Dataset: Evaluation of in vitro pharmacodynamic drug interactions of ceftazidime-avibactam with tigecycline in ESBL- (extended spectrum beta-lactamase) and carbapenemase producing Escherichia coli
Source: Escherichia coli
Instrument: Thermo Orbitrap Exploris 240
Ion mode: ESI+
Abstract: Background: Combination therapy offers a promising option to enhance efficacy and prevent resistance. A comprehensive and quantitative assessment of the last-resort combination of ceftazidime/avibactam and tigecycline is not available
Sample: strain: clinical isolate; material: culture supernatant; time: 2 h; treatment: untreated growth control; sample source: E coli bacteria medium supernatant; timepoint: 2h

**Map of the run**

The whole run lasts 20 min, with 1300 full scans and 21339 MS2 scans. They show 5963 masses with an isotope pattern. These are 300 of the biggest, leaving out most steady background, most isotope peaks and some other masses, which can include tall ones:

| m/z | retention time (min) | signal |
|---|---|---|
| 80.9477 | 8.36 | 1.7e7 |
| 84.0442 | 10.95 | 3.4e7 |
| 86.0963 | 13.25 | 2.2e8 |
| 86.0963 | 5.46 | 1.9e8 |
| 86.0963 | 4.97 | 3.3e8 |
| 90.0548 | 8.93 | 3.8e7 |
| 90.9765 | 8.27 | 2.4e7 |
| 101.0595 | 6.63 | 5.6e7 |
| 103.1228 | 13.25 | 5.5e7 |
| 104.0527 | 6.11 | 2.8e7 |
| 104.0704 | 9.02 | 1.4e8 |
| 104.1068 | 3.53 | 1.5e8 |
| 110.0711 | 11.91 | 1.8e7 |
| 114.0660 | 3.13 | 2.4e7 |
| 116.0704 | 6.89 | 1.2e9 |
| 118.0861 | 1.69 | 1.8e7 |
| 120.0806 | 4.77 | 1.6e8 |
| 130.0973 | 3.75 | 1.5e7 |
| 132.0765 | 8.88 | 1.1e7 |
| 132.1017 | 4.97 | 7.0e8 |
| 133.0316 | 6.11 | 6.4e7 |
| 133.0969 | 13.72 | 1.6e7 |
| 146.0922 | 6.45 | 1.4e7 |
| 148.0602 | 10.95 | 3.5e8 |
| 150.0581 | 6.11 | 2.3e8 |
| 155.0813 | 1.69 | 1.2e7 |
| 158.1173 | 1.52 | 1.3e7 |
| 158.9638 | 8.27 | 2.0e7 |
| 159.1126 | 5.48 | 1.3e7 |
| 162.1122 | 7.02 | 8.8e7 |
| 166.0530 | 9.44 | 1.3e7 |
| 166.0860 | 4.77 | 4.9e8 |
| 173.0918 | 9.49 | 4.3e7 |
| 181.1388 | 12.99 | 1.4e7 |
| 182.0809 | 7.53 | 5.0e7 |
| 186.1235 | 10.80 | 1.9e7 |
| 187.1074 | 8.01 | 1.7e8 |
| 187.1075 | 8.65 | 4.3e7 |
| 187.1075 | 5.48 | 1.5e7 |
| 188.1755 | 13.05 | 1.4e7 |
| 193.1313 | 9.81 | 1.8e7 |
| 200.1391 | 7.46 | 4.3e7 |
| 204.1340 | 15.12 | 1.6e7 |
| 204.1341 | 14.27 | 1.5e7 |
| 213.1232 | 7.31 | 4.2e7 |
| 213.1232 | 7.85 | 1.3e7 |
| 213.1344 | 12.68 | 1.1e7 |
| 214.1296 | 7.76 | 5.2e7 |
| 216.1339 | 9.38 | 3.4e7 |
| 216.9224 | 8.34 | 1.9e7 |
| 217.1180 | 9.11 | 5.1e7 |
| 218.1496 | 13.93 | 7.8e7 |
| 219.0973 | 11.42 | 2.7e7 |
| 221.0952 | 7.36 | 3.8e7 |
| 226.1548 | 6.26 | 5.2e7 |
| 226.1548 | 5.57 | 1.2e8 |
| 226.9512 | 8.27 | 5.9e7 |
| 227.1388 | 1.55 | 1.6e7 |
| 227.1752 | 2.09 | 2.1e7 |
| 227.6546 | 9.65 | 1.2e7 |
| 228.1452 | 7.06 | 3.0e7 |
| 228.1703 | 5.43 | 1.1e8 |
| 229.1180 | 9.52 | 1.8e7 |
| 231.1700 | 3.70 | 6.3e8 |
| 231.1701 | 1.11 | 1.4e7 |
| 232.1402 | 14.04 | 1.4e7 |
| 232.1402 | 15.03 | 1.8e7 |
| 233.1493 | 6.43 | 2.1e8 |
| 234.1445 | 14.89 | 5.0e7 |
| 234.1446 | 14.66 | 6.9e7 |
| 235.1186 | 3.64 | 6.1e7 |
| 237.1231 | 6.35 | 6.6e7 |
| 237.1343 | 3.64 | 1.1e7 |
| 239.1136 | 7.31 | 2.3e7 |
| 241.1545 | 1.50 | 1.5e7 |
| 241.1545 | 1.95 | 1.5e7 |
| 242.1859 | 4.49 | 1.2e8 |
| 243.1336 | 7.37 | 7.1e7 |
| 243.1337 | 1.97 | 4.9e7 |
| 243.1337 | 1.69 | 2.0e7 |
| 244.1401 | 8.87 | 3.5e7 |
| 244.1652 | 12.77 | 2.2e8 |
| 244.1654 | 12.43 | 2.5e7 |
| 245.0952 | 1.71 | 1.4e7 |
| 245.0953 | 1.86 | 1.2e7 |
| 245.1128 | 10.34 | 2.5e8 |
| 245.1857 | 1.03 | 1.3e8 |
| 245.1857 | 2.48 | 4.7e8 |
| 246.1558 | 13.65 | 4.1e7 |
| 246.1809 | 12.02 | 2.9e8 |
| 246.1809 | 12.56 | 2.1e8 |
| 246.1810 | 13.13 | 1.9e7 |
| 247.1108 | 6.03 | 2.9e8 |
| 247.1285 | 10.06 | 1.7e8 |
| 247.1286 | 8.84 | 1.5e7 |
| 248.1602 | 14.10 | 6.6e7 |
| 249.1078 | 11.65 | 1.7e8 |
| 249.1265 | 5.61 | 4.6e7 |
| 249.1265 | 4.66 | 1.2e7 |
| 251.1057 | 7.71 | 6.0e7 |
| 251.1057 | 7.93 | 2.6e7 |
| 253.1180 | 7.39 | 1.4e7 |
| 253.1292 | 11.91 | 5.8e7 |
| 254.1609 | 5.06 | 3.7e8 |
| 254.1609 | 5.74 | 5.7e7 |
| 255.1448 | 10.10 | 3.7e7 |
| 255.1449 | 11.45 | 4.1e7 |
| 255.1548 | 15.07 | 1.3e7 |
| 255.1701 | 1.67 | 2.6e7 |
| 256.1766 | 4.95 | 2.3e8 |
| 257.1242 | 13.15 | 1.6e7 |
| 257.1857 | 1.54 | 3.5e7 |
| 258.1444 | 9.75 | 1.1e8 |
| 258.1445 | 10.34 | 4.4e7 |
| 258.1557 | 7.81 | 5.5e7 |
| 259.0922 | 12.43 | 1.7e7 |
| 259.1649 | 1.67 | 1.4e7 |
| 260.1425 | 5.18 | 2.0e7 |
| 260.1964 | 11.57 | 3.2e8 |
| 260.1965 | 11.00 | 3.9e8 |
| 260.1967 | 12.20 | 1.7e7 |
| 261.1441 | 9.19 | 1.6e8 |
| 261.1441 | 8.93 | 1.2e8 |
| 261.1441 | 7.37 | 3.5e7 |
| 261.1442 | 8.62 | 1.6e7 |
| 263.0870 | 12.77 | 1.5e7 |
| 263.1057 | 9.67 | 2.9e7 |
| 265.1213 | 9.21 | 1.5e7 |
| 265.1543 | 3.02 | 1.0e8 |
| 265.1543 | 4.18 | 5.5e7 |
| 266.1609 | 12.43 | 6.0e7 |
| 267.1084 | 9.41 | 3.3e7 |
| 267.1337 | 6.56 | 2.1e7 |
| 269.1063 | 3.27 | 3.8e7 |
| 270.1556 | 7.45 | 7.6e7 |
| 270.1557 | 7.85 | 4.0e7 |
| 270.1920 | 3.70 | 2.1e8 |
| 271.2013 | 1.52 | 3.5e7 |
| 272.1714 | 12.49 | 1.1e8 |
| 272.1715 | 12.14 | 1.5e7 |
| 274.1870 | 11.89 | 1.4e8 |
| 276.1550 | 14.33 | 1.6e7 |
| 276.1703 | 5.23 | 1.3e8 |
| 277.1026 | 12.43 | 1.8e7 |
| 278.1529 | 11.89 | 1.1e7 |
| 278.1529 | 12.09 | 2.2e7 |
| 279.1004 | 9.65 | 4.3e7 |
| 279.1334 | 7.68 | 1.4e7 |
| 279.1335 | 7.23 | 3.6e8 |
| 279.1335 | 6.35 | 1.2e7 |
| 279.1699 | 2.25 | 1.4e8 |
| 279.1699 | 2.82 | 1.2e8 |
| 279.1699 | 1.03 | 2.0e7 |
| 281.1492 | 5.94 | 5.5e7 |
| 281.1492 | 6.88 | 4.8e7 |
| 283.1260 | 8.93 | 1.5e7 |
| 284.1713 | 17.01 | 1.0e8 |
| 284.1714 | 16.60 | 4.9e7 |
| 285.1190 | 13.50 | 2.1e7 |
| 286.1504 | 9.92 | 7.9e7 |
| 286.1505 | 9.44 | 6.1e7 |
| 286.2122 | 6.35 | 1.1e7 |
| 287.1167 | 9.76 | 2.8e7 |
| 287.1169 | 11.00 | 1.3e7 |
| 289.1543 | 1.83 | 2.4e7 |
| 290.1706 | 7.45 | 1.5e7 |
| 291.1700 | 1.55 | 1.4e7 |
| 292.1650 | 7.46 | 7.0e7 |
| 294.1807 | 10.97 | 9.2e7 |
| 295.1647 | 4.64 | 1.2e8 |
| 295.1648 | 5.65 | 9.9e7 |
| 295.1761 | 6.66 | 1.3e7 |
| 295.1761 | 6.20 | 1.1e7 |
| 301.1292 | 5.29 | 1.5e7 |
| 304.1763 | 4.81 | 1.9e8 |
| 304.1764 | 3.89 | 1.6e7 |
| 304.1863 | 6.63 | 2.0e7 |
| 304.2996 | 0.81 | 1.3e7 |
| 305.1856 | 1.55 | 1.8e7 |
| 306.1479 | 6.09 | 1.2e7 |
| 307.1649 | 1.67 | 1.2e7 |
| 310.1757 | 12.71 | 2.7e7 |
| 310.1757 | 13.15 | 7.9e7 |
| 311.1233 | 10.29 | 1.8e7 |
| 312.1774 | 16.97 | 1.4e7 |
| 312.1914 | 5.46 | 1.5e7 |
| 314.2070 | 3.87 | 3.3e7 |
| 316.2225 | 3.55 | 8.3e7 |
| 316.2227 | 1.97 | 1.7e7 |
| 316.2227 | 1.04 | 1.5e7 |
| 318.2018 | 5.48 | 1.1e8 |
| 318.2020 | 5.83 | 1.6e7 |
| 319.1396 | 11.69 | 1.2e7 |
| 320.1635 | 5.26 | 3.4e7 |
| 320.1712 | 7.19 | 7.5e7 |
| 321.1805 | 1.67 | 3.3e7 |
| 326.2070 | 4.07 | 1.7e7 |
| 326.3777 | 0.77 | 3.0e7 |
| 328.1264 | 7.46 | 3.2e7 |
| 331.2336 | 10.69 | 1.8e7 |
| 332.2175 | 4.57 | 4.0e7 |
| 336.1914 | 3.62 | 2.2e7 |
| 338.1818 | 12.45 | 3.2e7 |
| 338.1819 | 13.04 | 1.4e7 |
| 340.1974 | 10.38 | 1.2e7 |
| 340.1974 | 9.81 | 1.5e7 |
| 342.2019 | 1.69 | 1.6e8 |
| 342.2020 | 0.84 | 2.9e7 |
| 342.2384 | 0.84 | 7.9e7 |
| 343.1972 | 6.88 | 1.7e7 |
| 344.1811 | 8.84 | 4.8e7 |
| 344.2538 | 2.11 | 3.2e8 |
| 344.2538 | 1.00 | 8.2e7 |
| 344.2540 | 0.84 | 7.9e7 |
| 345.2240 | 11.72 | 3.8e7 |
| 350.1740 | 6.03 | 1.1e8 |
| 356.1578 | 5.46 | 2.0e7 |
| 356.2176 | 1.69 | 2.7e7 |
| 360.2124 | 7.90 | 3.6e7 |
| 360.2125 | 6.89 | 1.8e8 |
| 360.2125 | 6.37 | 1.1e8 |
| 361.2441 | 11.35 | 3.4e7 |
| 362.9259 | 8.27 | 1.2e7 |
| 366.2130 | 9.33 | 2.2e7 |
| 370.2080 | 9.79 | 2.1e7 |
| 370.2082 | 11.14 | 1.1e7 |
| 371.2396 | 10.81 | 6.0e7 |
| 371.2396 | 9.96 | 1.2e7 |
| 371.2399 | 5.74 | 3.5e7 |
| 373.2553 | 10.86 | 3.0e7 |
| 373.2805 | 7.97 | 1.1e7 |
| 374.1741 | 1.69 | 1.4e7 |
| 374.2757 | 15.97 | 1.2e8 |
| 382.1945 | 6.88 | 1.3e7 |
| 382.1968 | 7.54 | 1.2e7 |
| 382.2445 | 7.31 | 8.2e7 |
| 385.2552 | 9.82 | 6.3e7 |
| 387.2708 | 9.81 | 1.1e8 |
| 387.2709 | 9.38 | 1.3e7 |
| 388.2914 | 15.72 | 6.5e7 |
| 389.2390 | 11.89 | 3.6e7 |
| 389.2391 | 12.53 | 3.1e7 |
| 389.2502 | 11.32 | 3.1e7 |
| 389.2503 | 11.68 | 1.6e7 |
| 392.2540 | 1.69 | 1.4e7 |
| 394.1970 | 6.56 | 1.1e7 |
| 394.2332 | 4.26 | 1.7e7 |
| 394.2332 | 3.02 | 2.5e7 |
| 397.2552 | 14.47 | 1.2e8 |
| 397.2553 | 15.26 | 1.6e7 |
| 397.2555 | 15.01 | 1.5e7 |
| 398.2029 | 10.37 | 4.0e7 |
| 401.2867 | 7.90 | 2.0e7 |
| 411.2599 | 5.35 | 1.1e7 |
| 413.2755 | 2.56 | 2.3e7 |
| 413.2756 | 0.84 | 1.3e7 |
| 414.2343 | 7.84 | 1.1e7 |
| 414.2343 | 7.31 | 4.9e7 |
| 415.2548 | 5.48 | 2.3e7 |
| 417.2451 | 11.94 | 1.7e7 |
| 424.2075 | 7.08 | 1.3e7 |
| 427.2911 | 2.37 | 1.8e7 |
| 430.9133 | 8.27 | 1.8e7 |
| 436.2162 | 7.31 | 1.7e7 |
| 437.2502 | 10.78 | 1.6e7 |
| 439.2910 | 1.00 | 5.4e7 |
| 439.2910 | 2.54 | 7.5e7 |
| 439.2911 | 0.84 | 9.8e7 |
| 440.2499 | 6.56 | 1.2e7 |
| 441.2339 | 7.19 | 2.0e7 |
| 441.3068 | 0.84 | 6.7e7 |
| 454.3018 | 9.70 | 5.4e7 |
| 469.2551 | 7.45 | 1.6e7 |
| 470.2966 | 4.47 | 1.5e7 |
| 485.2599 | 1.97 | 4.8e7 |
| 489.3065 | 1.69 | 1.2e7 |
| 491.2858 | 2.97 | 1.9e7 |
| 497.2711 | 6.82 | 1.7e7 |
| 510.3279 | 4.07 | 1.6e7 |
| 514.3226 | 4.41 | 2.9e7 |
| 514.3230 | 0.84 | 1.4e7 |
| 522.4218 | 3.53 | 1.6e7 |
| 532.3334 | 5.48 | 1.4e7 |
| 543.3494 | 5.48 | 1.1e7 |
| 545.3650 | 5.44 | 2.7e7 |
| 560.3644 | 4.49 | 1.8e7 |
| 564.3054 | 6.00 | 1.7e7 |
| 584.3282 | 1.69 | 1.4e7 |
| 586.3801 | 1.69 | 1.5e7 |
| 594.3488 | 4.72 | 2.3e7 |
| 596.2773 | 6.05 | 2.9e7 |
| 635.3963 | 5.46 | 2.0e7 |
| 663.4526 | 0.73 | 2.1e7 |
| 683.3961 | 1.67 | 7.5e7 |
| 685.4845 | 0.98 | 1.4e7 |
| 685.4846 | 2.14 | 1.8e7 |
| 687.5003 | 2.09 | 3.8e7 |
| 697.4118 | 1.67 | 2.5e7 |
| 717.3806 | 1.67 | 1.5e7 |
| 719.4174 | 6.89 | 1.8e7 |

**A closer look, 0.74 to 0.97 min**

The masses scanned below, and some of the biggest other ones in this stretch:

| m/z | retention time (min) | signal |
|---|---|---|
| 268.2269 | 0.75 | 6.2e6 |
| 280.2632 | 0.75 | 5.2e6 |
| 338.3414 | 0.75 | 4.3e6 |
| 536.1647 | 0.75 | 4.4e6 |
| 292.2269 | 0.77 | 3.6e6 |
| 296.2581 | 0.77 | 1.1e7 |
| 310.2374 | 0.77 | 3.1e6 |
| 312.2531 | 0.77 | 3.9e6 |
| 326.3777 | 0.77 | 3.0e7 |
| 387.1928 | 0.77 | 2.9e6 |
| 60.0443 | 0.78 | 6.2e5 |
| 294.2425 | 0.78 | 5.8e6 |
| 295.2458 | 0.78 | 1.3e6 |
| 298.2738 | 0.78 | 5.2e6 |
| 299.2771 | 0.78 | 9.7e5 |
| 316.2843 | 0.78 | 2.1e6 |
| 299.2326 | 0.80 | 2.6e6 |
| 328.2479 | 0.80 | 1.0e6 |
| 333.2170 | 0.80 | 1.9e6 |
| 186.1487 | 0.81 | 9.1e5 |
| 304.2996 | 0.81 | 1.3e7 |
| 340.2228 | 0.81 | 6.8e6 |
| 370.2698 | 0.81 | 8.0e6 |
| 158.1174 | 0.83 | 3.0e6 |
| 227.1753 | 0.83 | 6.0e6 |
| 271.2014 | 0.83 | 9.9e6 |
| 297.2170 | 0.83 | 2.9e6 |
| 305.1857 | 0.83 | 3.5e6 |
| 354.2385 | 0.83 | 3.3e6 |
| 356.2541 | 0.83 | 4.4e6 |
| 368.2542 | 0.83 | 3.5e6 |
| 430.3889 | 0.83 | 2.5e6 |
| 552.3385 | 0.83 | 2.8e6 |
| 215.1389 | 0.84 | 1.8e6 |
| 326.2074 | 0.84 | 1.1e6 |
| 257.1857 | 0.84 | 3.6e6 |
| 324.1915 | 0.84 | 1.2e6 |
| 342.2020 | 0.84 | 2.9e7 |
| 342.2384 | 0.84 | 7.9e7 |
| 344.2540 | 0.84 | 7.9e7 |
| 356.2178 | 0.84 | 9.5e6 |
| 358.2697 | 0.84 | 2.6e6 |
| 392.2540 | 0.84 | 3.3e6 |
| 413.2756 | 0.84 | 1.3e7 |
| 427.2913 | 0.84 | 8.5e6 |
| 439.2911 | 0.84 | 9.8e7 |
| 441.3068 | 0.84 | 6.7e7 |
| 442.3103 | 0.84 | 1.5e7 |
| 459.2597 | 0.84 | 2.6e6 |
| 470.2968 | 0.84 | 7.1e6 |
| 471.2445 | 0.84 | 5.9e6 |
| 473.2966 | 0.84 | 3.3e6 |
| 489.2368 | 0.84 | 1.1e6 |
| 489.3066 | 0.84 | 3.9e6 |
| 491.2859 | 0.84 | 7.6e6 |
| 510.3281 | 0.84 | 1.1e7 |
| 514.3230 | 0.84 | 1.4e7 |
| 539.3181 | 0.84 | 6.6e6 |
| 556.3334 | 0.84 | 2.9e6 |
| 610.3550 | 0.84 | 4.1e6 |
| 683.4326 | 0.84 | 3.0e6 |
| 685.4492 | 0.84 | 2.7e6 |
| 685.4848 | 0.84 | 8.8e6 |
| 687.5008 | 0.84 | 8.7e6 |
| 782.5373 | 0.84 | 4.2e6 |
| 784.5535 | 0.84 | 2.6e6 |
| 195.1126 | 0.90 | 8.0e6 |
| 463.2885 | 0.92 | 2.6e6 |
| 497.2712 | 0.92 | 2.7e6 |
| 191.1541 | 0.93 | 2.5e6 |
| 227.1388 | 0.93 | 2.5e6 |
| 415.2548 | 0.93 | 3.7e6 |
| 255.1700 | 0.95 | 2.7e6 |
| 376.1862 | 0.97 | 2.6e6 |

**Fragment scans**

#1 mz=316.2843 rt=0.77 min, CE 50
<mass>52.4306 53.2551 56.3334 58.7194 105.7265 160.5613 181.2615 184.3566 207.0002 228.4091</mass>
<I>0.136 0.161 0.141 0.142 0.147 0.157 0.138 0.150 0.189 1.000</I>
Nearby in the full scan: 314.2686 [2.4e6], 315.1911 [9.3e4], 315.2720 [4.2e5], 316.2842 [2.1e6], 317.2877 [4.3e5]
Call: Composition C18H38NO3+; not identified further. This scan alone may not settle the call. Some main peaks are unassigned, so the spectrum may be mixed.

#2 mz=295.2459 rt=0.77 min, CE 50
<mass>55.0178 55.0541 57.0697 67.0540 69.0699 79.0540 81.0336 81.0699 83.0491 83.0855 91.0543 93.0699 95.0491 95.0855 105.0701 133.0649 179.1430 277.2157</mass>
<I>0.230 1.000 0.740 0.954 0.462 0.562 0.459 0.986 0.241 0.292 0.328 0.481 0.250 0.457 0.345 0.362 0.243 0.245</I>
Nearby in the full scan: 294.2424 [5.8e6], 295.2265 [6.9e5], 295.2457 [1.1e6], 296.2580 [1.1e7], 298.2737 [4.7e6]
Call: Composition C18H32NO2+; not identified further. The selected precursor is its M+1 isotope peak. Confidence 0.91.

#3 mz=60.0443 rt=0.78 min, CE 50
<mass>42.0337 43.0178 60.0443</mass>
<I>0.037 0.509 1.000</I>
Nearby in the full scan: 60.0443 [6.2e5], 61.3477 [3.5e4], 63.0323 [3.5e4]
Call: Composition C2H6NO+; not identified further. Confidence 1.00.
Peaks:
  42.0337 C2H4N+
  43.0178 C2H3O+
  60.0443 C2H6NO+ (precursor)

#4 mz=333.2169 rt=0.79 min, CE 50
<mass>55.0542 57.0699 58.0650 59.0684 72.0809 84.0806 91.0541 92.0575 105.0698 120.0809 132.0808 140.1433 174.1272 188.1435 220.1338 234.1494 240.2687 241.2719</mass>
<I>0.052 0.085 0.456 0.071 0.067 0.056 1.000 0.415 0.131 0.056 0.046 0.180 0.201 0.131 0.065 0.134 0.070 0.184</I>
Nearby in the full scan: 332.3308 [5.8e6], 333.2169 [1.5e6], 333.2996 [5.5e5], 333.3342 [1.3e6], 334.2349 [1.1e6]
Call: Ion formula probably C19H29N2O3+. Confidence 0.76. The spectrum may be mixed.
Peaks:
  55.0542 C4H7+
  57.0699 C4H9+
  58.0650 C3H8N+
  72.0809 C4H10N+
  84.0806 C5H10N+
  91.0541 C7H7+
  105.0698 C8H9+
  120.0809 C8H10N+
  132.0808 C9H10N+
  140.1433 C9H18N+
  174.1272 C12H16N+
  188.1435 C13H18N+
  220.1338 C13H18NO2+
  234.1494 C14H20NO2+

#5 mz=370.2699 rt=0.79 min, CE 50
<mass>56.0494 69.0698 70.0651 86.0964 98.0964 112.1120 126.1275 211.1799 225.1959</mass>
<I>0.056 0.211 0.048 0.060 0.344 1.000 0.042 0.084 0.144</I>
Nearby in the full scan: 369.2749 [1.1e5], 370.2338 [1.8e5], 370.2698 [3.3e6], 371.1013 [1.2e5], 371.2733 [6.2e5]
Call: Likely formula C19H35N3O4 ([M+H]+, ion C19H36N3O4+). Confidence 0.89.
Peaks:
  56.0494 C3H6N+
  69.0698 C5H9+
  70.0651 C4H8N+
  86.0964 C5H12N+
  98.0964 C6H12N+
  112.1120 C7H14N+
  126.1275 C8H16N+
  211.1799 C12H23N2O+
  225.1959 C13H25N2O+

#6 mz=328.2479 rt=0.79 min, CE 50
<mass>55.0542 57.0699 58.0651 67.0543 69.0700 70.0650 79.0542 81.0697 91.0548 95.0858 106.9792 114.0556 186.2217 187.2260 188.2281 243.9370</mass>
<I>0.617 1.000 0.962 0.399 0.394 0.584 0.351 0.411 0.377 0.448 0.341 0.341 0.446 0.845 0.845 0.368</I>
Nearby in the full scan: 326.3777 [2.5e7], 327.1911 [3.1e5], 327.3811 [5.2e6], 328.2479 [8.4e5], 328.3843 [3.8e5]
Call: Composition C18H34NO4+; not identified further. This scan alone may not settle the call. Confidence 0.96.
Peaks:
  55.0542 C4H7+
  57.0699 C4H9+
  67.0543 C5H7+
  69.0700 C5H9+
  79.0542 C6H7+
  81.0697 C6H9+
  91.0548 C7H7+
  95.0858 C7H11+
  186.2217 C12H28N+

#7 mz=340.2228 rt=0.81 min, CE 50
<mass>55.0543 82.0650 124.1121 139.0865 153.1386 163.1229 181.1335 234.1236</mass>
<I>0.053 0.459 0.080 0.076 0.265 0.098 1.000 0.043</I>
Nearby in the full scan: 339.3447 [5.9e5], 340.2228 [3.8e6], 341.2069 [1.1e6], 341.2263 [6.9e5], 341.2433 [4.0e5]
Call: Ion formula probably C17H30N3O4+. Confidence 0.73. Likely class: Carboxylic acids and derivatives.
Peaks:
  55.0543 C4H7+
  82.0650 C5H8N+
  124.1121 C8H14N+
  139.0865 C7H11N2O+
  153.1386 C9H17N2+
  163.1229 C10H15N2+
  181.1335 C10H17N2O+

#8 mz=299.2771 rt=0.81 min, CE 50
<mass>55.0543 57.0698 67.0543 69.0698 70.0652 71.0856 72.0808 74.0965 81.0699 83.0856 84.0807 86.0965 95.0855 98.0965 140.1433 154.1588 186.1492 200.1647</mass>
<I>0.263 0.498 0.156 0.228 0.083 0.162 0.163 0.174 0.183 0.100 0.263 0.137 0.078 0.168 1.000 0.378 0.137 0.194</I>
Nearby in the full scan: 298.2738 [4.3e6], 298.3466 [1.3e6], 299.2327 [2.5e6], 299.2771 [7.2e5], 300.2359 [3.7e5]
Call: Composition C18H36NO2+; not identified further. The selected precursor is its M+1 isotope peak. Confidence 0.98. The spectrum may be mixed.

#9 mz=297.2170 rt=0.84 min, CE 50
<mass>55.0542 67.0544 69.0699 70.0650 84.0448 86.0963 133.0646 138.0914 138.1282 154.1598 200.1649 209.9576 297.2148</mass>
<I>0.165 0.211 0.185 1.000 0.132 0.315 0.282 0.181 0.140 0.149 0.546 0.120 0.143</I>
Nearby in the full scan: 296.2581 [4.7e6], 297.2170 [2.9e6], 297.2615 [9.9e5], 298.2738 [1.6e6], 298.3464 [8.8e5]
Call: Composition C16H29N2O3+; not identified further. Confidence 0.99.
Peaks:
  55.0542 C4H7+
  67.0544 C5H7+
  69.0699 C5H9+
  70.0650 C4H8N+
  84.0448 C4H6NO+
  86.0963 C5H12N+
  133.0646 C9H9O+
  138.0914 C8H12NO+
  138.1282 C9H16N+
  154.1598 C10H20N+
  200.1649 C11H22NO2+
  297.2148 C16H29N2O3+ (precursor)

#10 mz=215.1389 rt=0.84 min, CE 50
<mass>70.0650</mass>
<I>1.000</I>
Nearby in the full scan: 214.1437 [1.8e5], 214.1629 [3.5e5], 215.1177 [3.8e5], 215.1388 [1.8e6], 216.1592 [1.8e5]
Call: Composition C10H19N2O3+; not identified further. Confidence 1.00.
Peaks:
  70.0650 C4H8N+

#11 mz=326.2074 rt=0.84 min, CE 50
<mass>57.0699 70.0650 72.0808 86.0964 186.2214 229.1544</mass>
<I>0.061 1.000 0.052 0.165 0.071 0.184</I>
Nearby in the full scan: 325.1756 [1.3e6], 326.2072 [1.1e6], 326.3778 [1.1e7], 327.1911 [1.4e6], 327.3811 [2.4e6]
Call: Likely formula C16H27N3O4 ([M+H]+, ion C16H28N3O4+). Confidence 0.96.
Structure candidates for C16H27N3O4 [M+H]+, most likely first:
  Pro-Ile-Pro, CCC(C)C(NC(=O)C1CCCN1)C(=O)N1CCCC1C(=O)O: 0.15
  Ile-Pro-Pro, CCC(C)C(N)C(=O)N1CCCC1C(=O)N1CCCC1C(=O)O: 0.08
  Pro-Leu-Pro, CC(C)CC(NC(=O)C1CCCN1)C(=O)N1CCCC1C(=O)O: 0.07
  something else: 0.70
Peaks:
  57.0699 C4H9+
  70.0650 C4H8N+
  72.0808 C4H10N+
  86.0964 C5H12N+
  229.1544 C11H21N2O3+

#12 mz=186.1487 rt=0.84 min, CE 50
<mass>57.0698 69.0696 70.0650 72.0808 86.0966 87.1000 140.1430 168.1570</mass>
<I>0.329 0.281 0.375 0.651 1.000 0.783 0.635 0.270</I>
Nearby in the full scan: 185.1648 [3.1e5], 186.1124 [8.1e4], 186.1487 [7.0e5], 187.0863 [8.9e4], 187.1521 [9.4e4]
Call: Likely formula C10H19NO2 ([M+H]+, ion C10H20NO2+). Confidence 0.94.
Peaks:
  57.0698 C4H9+
  69.0696 C5H9+
  70.0650 C4H8N+
  72.0808 C4H10N+
  86.0966 C5H12N+
  140.1430 C9H18N+

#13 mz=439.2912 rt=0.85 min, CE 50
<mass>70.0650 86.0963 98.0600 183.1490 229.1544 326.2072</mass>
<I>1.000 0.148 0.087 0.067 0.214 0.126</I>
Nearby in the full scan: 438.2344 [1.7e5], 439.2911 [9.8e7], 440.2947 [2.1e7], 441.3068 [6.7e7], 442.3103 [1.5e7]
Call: Likely formula C22H38N4O5 ([M+H]+, ion C22H39N4O5+). Confidence 1.00.
Structure candidates for C22H38N4O5 [M+H]+, most likely first:
  CC(C)CC(N)C(=O)N1CCCC1C(=O)N1CCCC1C(=O)NC(CC(C)C)C(=O)O: 0.04
  CCC(C)C(NC(=O)C1CCCN1C(=O)C1CCCN1C(=O)C(N)CC(C)C)C(=O)O (in silico): 0.04
  CCC(C)C(N)C(=O)N1CCCC1C(=O)N1CCCC1C(=O)NC(C(=O)O)C(C)CC (in silico): 0.03
  CCC(C)C(N)C(=O)N1CCCC1C(=O)N1CCCC1C(=O)NC(CC(C)C)C(=O)O (in silico): 0.03
  something else: 0.86
Peaks:
  70.0650 C4H8N+
  86.0963 C5H12N+
  98.0600 C5H8NO+
  183.1490 C10H19N2O+
  229.1544 C11H21N2O3+
  326.2072 C16H28N3O4+

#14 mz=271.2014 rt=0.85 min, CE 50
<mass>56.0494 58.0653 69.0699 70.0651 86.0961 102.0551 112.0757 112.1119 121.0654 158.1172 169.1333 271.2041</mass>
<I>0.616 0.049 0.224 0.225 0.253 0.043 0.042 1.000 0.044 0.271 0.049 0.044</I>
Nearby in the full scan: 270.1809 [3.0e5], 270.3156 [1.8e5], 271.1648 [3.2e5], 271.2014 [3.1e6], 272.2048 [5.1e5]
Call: Likely formula C14H26N2O3 ([M+H]+, ion C14H27N2O3+). Confidence 0.83.
Peaks:
  56.0494 C3H6N+
  58.0653 C3H8N+
  69.0699 C5H9+
  70.0651 C4H8N+
  86.0961 C5H12N+
  102.0551 C4H8NO2+
  112.0757 C6H10NO+
  112.1119 C7H14N+
  121.0654 C8H9O+
  158.1172 C8H16NO2+
  169.1333 C9H17N2O+
  271.2041 C14H27N2O3+ (precursor)

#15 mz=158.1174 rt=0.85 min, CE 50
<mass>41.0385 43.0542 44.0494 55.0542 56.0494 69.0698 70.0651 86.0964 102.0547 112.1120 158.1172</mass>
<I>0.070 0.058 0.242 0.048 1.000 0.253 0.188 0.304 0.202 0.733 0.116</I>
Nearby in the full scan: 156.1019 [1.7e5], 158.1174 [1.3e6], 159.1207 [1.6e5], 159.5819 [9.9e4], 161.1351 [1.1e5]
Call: Comes out with scan 14, whose fragments include this mass, so it may be a piece broken off in the ion source. Without that clue: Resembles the [M+H]+ spectrum of 2-methyl-2-(piperidin-1-yl)propanoic acid (CC(C)(C(=O)O)N1CCCCC1, m/z 172.1332); the precursor differs by -CH2. Ion C8H16NO2+, neutral C8H15NO2. The formula is firmer than the structure.
Peaks:
  41.0385 C3H5+
  44.0494 C2H6N+
  55.0542 C4H7+
  56.0494 C3H6N+
  69.0698 C5H9+
  70.0651 C4H8N+
  86.0964 C5H12N+
  112.1120 C7H14N+
  158.1172 C8H16NO2+ (precursor)

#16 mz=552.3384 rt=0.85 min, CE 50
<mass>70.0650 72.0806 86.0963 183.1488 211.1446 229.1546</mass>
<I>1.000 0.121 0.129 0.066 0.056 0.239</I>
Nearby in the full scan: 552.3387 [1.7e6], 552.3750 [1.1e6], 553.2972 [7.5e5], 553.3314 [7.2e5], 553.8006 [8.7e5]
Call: Composition C27H46N5O7+; not identified further. Confidence 0.91.
Peaks:
  70.0650 C4H8N+
  72.0806 C4H10N+
  86.0963 C5H12N+
  183.1488 C10H19N2O+
  211.1446 C11H19N2O2+
  229.1546 C11H21N2O3+

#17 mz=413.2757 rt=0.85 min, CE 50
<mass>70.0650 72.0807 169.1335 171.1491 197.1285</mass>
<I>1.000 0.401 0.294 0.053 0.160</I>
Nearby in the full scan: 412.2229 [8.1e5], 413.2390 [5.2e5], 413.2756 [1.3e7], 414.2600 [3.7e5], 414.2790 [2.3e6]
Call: Likely formula C20H36N4O5 ([M+H]+, ion C20H37N4O5+). Confidence 1.00.
Structure candidates for C20H36N4O5 [M+H]+, most likely first:
  CC(C)C(NC(=O)C(NC(=O)C(NC(=O)C1CCCN1)C(C)C)C(C)C)C(=O)O (in silico): 0.20
  something else: 0.80
Peaks:
  70.0650 C4H8N+
  72.0807 C4H10N+
  169.1335 C9H17N2O+
  171.1491 C9H19N2O+
  197.1285 C10H17N2O2+

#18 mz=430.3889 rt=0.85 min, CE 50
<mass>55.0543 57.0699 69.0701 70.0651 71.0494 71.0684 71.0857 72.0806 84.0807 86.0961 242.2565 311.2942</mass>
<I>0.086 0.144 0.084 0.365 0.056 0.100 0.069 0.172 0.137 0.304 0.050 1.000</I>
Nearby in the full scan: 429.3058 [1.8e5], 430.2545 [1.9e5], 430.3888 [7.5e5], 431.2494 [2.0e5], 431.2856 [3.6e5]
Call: Precursor ion composition C25H52NO4+; no structure assigned.
Peaks:
  55.0543 C4H7+
  57.0699 C4H9+
  69.0701 C5H9+
  70.0651 C4H8N+
  71.0494 C4H7O+
  71.0857 C5H11+
  72.0806 C4H10N+
  84.0807 C5H10N+
  86.0961 C5H12N+
  311.2942 C20H39O2+

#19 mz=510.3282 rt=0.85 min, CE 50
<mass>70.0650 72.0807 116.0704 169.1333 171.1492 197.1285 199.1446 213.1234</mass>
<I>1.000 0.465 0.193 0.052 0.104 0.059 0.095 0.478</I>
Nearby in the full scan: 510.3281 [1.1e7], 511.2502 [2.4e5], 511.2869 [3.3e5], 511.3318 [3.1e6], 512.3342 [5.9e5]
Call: Composition C25H44N5O6+; not identified further. Confidence 1.00.
Peaks:
  70.0650 C4H8N+
  72.0807 C4H10N+
  116.0704 C5H10NO2+
  169.1333 C9H17N2O+
  171.1492 C9H19N2O+
  197.1285 C10H17N2O2+
  199.1446 C10H19N2O2+
  213.1234 C10H17N2O3+

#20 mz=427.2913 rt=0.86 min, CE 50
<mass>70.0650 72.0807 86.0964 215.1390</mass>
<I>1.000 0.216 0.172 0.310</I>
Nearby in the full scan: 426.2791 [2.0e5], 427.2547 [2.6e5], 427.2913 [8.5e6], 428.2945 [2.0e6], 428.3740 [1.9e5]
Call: Likely formula C21H38N4O5 ([M+H]+, ion C21H39N4O5+). Confidence 0.98.
Structure candidates for C21H38N4O5 [M+H]+, most likely first:
  CC(C)CC(NC(=O)C(N)C(C)C)C(=O)N1CCCC1C(=O)NC(C(=O)O)C(C)C: 0.15
  CCC(C)C(NC(=O)C(N)C(C)C)C(=O)N1CCCC1C(=O)NC(C(=O)O)C(C)C (in silico): 0.07
  something else: 0.78
Peaks:
  70.0650 C4H8N+
  72.0807 C4H10N+
  86.0964 C5H12N+
  215.1390 C10H19N2O3+

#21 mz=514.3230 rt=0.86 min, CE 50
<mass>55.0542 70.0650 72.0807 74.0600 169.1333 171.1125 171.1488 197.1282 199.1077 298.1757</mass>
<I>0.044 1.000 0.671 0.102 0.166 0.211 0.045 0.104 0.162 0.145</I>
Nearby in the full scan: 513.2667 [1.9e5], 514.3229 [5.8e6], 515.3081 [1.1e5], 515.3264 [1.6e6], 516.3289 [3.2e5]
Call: Likely formula C24H43N5O7 ([M+H]+, ion C24H44N5O7+). Confidence 0.99.
Structure candidates for C24H43N5O7 [M+H]+, most likely first:
  CC(C)C(NC(=O)C(NC(=O)C(NC(=O)C1CCCN1C(=O)C(N)C(C)O)C(C)C)C(C)C)C(=O)O (in silico): 0.22
  something else: 0.78
Peaks:
  55.0542 C4H7+
  70.0650 C4H8N+
  72.0807 C4H10N+
  74.0600 C3H8NO+
  169.1333 C9H17N2O+
  171.1125 C8H15N2O2+
  171.1488 C9H19N2O+
  197.1282 C10H17N2O2+
  199.1077 C9H15N2O3+
  298.1757 C14H24N3O4+

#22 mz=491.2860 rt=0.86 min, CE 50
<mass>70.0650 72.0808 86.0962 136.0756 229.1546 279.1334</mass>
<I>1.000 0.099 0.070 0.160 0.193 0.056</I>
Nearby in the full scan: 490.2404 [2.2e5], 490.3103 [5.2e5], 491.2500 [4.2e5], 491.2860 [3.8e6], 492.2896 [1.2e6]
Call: Likely formula C25H38N4O6 ([M+H]+, ion C25H39N4O6+). Confidence 0.99.
Structure candidates for C25H38N4O6 [M+H]+, most likely first:
  CC(C)CC(NC(=O)C(N)C(C)C)C(=O)N1CCCC1C(=O)NC(Cc1ccc(O)cc1)C(=O)O (in silico): 0.07
  CCC(C)C(NC(=O)C(N)C(C)C)C(=O)N1CCCC1C(=O)NC(Cc1ccc(O)cc1)C(=O)O (in silico): 0.05
  something else: 0.88
Peaks:
  70.0650 C4H8N+
  72.0808 C4H10N+
  86.0962 C5H12N+
  136.0756 C8H10NO+
  229.1546 C11H21N2O3+
  279.1334 C14H19N2O4+

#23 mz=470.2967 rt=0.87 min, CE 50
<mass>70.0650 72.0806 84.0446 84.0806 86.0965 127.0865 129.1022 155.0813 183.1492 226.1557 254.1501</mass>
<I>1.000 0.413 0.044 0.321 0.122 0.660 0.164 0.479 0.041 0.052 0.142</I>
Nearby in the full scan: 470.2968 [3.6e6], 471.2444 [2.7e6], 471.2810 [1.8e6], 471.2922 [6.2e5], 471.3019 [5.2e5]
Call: Likely formula C22H39N5O6 ([M+H]+, ion C22H40N5O6+). Confidence 0.98.
Structure candidates for C22H39N5O6 [M+H]+, most likely first:
  CC(C)C(NC(=O)C(NC(=O)C(NC(=O)C1CCCN1C(=O)CN)C(C)C)C(C)C)C(=O)O (in silico): 0.21
  something else: 0.79
Peaks:
  70.0650 C4H8N+
  72.0806 C4H10N+
  84.0446 C4H6NO+
  84.0806 C5H10N+
  86.0965 C5H12N+
  127.0865 C6H11N2O+
  129.1022 C6H13N2O+
  155.0813 C7H11N2O2+
  183.1492 C10H19N2O+
  226.1557 C11H20N3O2+
  254.1501 C12H20N3O3+

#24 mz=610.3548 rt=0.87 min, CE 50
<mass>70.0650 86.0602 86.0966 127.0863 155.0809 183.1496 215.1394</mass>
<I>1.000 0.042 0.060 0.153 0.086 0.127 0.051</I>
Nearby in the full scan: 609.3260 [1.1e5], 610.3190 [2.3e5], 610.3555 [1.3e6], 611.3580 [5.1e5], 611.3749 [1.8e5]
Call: Composition C28H48N7O8+; not identified further. Confidence 0.98. Likely class: Polypeptides.
Peaks:
  70.0650 C4H8N+
  86.0602 C4H8NO+
  86.0966 C5H12N+
  127.0863 C6H11N2O+
  155.0809 C7H11N2O2+
  183.1496 C10H19N2O+
  215.1394 C10H19N2O3+

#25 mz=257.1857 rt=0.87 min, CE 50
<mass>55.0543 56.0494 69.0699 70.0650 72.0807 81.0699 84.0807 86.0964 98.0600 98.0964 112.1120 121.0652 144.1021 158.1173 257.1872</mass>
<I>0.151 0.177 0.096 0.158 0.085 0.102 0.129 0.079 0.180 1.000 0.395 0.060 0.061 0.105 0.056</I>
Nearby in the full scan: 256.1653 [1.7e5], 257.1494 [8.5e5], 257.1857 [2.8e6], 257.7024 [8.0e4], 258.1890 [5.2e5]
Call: Likely formula C13H24N2O3 ([M+H]+, ion C13H25N2O3+). Confidence 0.73.
Peaks:
  55.0543 C4H7+
  56.0494 C3H6N+
  69.0699 C5H9+
  70.0650 C4H8N+
  72.0807 C4H10N+
  81.0699 C6H9+
  84.0807 C5H10N+
  86.0964 C5H12N+
  98.0600 C5H8NO+
  98.0964 C6H12N+
  112.1120 C7H14N+
  121.0652 C8H9O+
  144.1021 C7H14NO2+
  158.1173 C8H16NO2+
  257.1872 C13H25N2O3+ (precursor)

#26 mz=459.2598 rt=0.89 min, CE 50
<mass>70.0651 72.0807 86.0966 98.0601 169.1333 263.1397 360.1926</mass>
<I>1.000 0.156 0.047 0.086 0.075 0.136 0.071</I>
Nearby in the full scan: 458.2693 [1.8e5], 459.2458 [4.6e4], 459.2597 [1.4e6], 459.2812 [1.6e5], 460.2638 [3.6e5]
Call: Likely formula C24H34N4O5 ([M+H]+, ion C24H35N4O5+). Confidence 1.00.
Structure candidates for C24H34N4O5 [M+H]+, most likely first:
  CC(C)C(N)C(=O)N1CCCC1C(=O)N1CCCC1C(=O)NC(Cc1ccccc1)C(=O)O (in silico): 0.22
  something else: 0.78
Peaks:
  70.0651 C4H8N+
  72.0807 C4H10N+
  86.0966 C5H12N+
  98.0601 C5H8NO+
  169.1333 C9H17N2O+
  263.1397 C14H19N2O3+

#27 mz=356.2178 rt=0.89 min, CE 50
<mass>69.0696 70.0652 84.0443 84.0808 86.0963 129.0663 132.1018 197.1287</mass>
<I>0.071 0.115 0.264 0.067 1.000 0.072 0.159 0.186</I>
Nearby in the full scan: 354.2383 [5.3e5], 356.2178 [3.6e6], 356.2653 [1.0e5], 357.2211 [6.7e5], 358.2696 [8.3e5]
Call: Composition C17H30N3O5+; not identified further. Confidence 1.00.
Peaks:
  69.0696 C5H9+
  70.0652 C4H8N+
  84.0443 C4H6NO+
  84.0808 C5H10N+
  86.0963 C5H12N+
  129.0663 C5H9N2O2+
  132.1018 C6H14NO2+
  197.1287 C10H17N2O2+

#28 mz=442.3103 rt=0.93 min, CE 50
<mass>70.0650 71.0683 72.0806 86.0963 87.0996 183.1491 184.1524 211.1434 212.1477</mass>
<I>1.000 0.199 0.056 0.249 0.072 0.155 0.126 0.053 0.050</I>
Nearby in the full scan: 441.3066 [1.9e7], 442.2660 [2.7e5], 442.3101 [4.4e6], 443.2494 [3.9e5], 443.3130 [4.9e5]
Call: Likely formula C22H40N4O5 ([M+H]+, ion C22H41N4O5+). The selected precursor is its M+1 isotope peak. Confidence 0.92.

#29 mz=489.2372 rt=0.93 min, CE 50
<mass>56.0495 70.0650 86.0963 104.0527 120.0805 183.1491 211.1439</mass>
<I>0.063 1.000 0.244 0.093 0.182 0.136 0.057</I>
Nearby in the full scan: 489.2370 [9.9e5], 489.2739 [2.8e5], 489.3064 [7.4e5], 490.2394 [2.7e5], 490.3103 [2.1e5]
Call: Composition C21H37N4O7S+; not identified further. Confidence 0.98. Likely class: Polypeptides.
Peaks:
  56.0495 C3H6N+
  70.0650 C4H8N+
  86.0963 C5H12N+
  104.0527 C4H10NS+
  120.0805 C8H10N+
  183.1491 C10H19N2O+
  211.1439 C11H19N2O2+

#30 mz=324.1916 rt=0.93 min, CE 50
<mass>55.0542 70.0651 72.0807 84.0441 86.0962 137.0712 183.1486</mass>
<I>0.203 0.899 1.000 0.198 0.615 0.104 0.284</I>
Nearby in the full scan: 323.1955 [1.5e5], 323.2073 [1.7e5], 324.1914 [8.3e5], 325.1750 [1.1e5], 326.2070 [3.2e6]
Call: Ion formula probably C16H26N3O4+. Confidence 0.53.
Peaks:
  55.0542 C4H7+
  70.0651 C4H8N+
  72.0807 C4H10N+
  84.0441 C4H6NO+
  86.0962 C5H12N+
  137.0712 C7H9N2O+
  183.1486 C10H19N2O+

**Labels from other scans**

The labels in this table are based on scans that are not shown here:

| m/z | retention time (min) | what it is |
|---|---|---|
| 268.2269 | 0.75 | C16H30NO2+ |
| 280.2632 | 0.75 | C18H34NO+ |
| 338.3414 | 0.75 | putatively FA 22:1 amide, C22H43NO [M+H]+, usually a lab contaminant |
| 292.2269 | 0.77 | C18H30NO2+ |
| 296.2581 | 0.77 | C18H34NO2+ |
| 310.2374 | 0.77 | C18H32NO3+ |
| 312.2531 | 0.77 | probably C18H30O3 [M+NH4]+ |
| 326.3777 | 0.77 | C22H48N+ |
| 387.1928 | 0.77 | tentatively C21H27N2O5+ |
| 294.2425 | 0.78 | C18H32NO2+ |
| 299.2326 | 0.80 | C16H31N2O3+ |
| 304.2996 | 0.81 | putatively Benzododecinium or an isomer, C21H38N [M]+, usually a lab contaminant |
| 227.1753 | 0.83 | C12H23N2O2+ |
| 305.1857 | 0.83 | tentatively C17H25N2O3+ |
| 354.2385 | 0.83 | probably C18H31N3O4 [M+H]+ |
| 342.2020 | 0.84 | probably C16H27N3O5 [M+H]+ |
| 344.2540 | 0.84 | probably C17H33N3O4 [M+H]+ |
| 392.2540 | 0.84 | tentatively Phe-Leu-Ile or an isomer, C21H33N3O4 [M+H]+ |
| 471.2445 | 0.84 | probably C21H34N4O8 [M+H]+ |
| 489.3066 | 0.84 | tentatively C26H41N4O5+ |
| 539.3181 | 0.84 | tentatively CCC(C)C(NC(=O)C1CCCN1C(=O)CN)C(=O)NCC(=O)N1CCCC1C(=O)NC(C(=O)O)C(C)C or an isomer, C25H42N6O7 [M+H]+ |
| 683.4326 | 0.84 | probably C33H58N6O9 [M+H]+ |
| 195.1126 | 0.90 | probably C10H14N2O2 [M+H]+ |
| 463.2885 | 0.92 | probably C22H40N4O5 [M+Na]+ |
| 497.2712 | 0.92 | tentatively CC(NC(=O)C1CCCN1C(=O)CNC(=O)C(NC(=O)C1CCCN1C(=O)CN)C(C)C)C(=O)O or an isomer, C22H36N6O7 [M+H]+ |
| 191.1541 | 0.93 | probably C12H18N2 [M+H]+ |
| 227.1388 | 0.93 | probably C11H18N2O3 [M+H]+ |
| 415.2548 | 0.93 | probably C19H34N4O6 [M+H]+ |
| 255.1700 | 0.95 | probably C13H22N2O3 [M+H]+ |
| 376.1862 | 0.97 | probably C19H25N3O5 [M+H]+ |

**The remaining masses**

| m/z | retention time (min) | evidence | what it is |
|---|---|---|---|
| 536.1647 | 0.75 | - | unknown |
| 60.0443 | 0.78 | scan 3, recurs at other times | C2H6NO+ (perhaps background, or a peak's tail) |
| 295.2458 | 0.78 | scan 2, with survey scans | probably an isotope peak of 294.2425 |
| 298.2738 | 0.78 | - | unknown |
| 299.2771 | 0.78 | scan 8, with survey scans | probably an isotope peak of 298.2738 |
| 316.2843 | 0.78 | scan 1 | probably C18H38NO3+ (the spectrum may be mixed) |
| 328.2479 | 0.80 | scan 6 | probably C18H34NO4+ |
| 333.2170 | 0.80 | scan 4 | tentatively C19H29N2O3+ (the spectrum may be mixed) |
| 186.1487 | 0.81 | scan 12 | probably C10H19NO2 [M+H]+ |
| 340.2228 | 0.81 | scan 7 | tentatively C17H30N3O4+ |
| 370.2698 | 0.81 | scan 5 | probably C19H35N3O4 [M+H]+ |
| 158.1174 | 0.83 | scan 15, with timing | C8H16NO2+, probably an in-source fragment of the molecule that gives 271.2014 (C14H26N2O3) |
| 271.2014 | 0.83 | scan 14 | probably C14H26N2O3 [M+H]+ |
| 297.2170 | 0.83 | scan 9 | C16H29N2O3+ |
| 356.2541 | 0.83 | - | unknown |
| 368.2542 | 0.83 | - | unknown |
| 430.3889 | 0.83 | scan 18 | C25H52NO4+ |
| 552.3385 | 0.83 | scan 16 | C27H46N5O7+ |
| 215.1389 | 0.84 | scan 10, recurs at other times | C10H19N2O3+ (perhaps background, or a peak's tail) |
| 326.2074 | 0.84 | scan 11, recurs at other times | probably C16H27N3O4 [M+H]+ (perhaps background, or a peak's tail) |
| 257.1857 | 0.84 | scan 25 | probably C13H24N2O3 [M+H]+ |
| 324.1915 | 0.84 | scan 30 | tentatively C16H26N3O4+ |
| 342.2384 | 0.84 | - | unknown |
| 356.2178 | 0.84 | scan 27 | C17H30N3O5+ |
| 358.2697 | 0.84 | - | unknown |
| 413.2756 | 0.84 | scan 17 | probably C20H36N4O5 [M+H]+ |
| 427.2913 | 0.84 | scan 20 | probably C21H38N4O5 [M+H]+ |
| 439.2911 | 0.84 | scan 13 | probably C22H38N4O5 [M+H]+ |
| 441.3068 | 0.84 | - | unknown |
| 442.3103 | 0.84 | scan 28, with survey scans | probably an isotope peak of 441.3068 |
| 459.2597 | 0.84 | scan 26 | probably C24H34N4O5 [M+H]+ |
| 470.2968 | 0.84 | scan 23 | probably C22H39N5O6 [M+H]+ |
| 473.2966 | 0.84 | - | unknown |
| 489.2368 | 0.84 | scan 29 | C21H37N4O7S+ |
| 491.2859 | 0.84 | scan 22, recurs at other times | probably C25H38N4O6 [M+H]+ (perhaps background, or a peak's tail) |
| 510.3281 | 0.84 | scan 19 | C25H44N5O6+ |
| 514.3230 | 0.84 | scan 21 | probably C24H43N5O7 [M+H]+ |
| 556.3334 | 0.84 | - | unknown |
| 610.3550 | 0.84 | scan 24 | C28H48N7O8+ |
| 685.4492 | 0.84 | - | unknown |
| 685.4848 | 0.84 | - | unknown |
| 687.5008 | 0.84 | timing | probably [2M+H]+ of the molecule that gives 344.2540 (C17H33N3O4) |
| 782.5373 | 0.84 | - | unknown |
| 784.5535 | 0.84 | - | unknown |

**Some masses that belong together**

- At 0.83 min, 2 masses probably come from one molecule, C14H26N2O3: 271.2014 [M+H]+ and 158.1174 fragment.
- At 0.84 min, 2 masses probably come from one molecule, C17H33N3O4: 344.2540 [M+H]+ and 687.5008 [2M+H]+.